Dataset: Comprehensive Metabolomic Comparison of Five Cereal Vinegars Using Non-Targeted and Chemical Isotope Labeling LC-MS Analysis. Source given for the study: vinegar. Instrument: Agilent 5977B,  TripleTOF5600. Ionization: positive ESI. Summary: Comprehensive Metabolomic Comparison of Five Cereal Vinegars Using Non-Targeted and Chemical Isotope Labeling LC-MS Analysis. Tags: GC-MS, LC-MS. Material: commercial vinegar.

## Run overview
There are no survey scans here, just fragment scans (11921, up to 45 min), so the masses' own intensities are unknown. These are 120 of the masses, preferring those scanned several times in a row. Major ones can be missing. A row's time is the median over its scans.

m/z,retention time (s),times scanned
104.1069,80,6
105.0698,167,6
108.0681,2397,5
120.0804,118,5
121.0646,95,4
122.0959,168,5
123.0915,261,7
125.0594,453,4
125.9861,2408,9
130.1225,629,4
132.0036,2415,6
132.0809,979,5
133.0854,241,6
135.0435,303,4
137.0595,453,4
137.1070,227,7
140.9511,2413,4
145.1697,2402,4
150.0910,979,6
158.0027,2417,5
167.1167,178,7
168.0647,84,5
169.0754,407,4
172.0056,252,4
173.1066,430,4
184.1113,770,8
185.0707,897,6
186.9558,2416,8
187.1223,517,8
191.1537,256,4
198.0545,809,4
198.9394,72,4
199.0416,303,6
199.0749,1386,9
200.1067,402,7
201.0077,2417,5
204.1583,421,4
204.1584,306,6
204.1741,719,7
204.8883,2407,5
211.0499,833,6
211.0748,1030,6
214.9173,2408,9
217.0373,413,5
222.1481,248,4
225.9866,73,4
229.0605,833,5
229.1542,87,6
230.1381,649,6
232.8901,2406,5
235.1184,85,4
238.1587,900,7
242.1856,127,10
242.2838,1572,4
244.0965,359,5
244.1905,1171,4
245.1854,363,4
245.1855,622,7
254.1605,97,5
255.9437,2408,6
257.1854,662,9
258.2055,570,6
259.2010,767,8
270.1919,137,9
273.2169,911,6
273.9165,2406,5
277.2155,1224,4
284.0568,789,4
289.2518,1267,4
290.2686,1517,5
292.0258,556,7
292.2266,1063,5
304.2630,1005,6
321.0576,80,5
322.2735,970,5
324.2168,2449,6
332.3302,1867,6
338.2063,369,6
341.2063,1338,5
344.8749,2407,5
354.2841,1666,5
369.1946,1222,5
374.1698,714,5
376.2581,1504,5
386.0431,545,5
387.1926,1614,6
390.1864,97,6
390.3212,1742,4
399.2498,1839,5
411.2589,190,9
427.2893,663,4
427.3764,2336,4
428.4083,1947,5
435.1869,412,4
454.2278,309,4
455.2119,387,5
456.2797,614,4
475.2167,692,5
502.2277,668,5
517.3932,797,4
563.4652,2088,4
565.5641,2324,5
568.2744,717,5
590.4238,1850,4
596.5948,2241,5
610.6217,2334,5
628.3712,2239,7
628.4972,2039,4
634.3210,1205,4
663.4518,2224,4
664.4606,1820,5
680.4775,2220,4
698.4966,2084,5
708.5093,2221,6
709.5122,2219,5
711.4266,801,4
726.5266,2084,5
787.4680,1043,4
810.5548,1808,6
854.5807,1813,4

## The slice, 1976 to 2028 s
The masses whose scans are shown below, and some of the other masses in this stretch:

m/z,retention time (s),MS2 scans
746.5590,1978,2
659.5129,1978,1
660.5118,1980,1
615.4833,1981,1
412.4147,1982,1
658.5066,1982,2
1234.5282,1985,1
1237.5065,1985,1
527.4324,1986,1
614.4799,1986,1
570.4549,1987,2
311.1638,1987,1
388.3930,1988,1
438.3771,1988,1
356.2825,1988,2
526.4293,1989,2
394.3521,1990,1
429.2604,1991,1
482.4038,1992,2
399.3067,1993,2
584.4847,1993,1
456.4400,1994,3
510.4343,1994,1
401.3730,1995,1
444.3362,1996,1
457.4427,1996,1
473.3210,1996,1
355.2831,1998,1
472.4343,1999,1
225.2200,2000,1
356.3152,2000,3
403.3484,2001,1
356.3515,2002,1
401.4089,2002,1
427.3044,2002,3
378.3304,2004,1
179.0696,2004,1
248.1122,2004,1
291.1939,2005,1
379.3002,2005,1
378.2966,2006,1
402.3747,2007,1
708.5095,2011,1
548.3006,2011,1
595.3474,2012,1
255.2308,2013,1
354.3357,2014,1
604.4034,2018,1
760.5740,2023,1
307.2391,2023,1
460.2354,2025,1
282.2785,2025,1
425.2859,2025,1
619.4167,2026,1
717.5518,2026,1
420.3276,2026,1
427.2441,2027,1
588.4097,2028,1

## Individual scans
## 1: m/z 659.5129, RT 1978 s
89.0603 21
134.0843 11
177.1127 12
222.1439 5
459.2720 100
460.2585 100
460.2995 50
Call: Best ion formula, uncertain: C33H72NO11+. What was isolated is the M+1 isotope of that ion.

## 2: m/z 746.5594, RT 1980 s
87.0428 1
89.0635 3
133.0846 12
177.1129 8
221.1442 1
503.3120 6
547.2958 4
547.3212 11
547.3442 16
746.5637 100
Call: Best ion formula, uncertain: C37H80NO13+. A better scan would help confirm this.

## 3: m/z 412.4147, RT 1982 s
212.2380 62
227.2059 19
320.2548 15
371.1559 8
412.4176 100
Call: Best ion formula, uncertain: C26H54NO2+. Estimated probability 0.89.

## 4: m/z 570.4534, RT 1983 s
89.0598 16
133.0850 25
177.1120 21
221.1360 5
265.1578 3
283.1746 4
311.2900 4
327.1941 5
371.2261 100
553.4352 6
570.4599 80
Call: Ion C29H64NO9+, likely [M+NH4]+ of C29H60O9; structure open. Estimated probability 0.95.
Ranked candidates for C29H60O9 [M+NH4]+: 0.23 CCCCCCCCCCCC(C)OCCOCCOCCOCCOCCOCCOCCOCCO | 0.06 CCCCCCCCCCCCCOCCOCCOCCOCCOCCOCCOCCOCCO | 0.03 CCCCCCC(CCCCCC)OCCOCCOCCOCCOCCOCCOCCOCCO (in silico) | 0.68 other

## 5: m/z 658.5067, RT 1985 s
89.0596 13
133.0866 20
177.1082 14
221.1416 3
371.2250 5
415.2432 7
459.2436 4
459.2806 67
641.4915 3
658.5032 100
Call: Fragments with one fitting formula: 133.0866 C6H13O3+, 89.0596 C4H9O2+.

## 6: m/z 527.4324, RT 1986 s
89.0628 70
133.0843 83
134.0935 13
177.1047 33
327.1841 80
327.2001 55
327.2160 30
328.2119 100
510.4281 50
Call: Composition C27H60NO8+; not identified further. What was isolated is the M+1 isotope of that ion.

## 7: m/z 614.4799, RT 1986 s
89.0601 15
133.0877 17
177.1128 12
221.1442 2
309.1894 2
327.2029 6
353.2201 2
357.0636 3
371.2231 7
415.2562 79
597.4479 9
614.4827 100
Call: Best ion formula, uncertain: C31H68NO10+. Estimated probability 0.87.

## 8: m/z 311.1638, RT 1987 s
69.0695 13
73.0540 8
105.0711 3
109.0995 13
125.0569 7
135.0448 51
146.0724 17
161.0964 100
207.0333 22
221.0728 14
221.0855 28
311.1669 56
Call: Tentatively Avobenzone, COc1ccc(C(=O)CC(=O)c2ccc(C(C)(C)C)cc2)cc1 (C20H22O3, [M+H]+). Estimated probability 0.64.
Ranked candidates for C20H22O3 [M+H]+: 0.64 Avobenzone, COc1ccc(C(=O)CC(=O)c2ccc(C(C)(C)C)cc2)cc1 | 0.36 other

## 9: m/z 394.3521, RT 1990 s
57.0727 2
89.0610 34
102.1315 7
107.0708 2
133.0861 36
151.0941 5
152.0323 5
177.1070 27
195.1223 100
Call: Best ion formula, uncertain: C21H48NO5+. This spectrum alone may not be enough to confirm it. Estimated probability 0.59.

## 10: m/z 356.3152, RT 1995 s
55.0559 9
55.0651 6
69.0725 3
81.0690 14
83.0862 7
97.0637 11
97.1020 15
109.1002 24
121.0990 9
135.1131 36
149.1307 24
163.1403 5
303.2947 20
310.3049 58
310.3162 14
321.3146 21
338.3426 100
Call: Best ion formula, uncertain: C21H42NO3+.

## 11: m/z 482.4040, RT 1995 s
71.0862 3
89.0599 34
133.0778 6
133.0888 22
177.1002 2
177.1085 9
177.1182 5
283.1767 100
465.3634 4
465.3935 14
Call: Composition C25H56NO7+; not identified further. Estimated probability 0.96.

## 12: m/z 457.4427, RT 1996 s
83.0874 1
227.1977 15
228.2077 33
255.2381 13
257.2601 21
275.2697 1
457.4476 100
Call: Best ion formula, uncertain: C28H58NO3+. What was isolated is the M+1 isotope of that ion.

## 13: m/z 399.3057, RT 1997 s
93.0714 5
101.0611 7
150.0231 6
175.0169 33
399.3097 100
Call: Best ion formula, uncertain: C21H44NaO5+. This ion alone may not settle the call.

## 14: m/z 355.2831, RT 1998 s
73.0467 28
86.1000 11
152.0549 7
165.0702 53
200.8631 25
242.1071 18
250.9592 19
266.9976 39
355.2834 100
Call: Best ion formula, uncertain: C21H39O4+.

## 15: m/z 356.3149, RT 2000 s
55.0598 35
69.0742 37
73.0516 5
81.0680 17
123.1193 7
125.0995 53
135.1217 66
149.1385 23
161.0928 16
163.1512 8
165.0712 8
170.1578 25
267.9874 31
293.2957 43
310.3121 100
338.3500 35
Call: Best ion formula, uncertain: C21H42NO3+. Much of the strong signal is not assigned to this ion.

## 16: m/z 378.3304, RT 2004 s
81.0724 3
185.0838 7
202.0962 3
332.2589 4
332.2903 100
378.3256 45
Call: Best ion formula, uncertain: C22H45NNaO2+. This ion alone may not settle the call. Estimated probability 0.86.

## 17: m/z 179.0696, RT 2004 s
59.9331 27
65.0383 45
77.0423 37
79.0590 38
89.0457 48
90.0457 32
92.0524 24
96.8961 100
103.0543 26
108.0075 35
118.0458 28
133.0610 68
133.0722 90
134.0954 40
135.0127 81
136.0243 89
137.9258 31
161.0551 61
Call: Composition C10H11O3+; not identified further. May be an in-source fragment.

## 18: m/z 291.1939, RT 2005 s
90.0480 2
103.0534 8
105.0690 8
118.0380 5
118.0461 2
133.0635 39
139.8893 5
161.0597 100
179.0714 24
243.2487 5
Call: Level 2: Octinoxate | C18H26O3 | [M+H]+ | O=C(C=Cc1ccc(OC)cc1)OCC(CC)CCCC

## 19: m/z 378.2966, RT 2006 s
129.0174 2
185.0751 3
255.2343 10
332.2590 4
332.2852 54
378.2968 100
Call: Composition C21H41NNaO3+; not identified further. This ion alone may not settle the call.

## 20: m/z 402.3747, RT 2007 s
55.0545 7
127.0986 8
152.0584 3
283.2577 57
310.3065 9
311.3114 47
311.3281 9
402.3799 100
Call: Neutral losses: C3H9NO2 to 311.3114. Fragments with one fitting formula: 55.0545 C4H7+.

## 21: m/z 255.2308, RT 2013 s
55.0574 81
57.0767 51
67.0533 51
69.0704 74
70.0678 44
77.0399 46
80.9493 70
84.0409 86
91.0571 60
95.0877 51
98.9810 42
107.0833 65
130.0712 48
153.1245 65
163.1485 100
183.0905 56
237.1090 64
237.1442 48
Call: Best ion formula, uncertain: C16H31O2+. Much of the strong signal is not assigned to this ion.

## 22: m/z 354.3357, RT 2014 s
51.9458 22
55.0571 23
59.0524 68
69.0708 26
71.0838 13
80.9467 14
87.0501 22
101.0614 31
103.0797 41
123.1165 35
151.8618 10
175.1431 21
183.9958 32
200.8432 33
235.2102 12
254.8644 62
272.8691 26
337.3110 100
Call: Best ion formula, uncertain: C22H44NO2+.

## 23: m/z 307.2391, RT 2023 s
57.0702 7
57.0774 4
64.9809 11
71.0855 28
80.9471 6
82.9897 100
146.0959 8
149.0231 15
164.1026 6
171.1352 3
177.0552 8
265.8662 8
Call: Ion C16H36O3P+, likely [M+H]+ of C16H35O3P; structure open. Estimated probability 0.96.
Ranked candidates for C16H35O3P [M+H]+: 0.15 bis(2-ethylhexyl) hydrogen phosphite, CCCCC(CC)COP(O)OCC(CC)CCCC | 0.06 CCCCCCCCO[PH](=O)OCCCCCCCC | 0.79 other

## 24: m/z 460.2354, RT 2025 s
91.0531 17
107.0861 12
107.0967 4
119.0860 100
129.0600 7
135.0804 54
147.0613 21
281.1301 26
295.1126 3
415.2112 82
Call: Fragments with one fitting formula: 119.0860 C9H11+, 107.0861 C8H11+.

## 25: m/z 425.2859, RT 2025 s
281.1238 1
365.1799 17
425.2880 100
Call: Best ion formula, uncertain: C22H42NaO6+. This ion alone may not settle the call.

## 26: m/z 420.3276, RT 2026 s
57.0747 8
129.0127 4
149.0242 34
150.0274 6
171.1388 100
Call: Tentatively Triethylene glycol bis(2-ethylhexanoate), CCCCC(CC)C(=O)OCCOCCOCCOC(=O)C(CC)CCCC (C22H42O6, [M+NH4]+). A better scan would help confirm this. Estimated probability 0.58.
Ranked candidates for C22H42O6 [M+NH4]+: 0.58 Triethylene glycol bis(2-ethylhexanoate), CCCCC(CC)C(=O)OCCOCCOCCOC(=O)C(CC)CCCC | 0.42 other

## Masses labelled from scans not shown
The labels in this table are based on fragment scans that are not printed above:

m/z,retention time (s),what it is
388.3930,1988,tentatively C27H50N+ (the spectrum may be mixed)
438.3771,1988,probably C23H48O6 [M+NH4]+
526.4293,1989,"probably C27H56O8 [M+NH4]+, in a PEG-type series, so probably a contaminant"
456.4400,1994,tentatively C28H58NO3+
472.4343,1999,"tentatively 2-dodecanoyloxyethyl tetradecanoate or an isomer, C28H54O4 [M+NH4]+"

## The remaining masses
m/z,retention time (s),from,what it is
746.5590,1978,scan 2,tentatively C37H80NO13+
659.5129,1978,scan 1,perhaps an isotope peak of C33H72NO11+
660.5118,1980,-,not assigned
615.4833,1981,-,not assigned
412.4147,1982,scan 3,tentatively C26H54NO2+
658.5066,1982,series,"probably an ethoxylated polymer, in a series 44.026 Da apart in neutral mass"
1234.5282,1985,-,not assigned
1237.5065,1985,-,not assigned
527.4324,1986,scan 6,perhaps an isotope peak of C27H60NO8+
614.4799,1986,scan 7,"tentatively C31H68NO10+, in a PEG-type series, so probably a contaminant"
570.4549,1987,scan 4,"probably C29H60O9 [M+NH4]+, in a PEG-type series, so probably a contaminant"
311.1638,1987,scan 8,"tentatively Avobenzone, C20H22O3 [M+H]+"
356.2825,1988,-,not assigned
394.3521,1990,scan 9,tentatively C21H48NO5+
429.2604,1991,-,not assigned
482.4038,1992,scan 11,"C25H56NO7+, in a PEG-type series, so probably a contaminant"
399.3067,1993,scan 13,tentatively C21H44NaO5+
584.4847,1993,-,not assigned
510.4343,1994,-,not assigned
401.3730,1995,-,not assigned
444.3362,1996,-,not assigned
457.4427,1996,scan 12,perhaps an isotope peak of C28H58NO3+
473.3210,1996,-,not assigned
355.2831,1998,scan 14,tentatively C21H39O4+
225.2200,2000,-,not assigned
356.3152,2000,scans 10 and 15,tentatively C21H42NO3+
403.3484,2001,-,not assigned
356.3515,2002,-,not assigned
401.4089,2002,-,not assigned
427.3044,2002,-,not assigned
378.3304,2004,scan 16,tentatively C22H45NNaO2+
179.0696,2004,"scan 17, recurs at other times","probably C10H11O3+ (perhaps background, or a peak's tail)"
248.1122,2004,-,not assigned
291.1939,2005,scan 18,"putatively Octinoxate, C18H26O3 [M+H]+, usually a lab contaminant"
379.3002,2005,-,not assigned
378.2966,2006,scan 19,probably C21H41NNaO3+
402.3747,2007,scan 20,not assigned
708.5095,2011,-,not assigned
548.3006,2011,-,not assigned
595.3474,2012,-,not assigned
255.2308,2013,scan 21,tentatively C16H31O2+ (the spectrum may be mixed)
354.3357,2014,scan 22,tentatively C22H44NO2+
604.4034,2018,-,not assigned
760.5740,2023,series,"probably an ethoxylated polymer, in a series 44.026 Da apart in neutral mass"
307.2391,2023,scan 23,probably C16H35O3P [M+H]+
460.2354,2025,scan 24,not assigned
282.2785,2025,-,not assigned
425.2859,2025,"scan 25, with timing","probably [M+Na]+ of the molecule that gives 420.3276 (tentatively Triethylene glycol bis(2-ethylhexanoate)), usually a lab contaminant"
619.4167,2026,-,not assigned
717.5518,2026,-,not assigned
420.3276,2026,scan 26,"tentatively Triethylene glycol bis(2-ethylhexanoate), C22H42O6 [M+NH4]+, usually a lab contaminant"
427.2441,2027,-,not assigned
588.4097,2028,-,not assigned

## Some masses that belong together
- At 2026 s, 2 masses probably come from one molecule, tentatively Triethylene glycol bis(2-ethylhexanoate) (C22H42O6), usually a lab contaminant: 420.3276 [M+NH4]+ and 425.2859 [M+Na]+.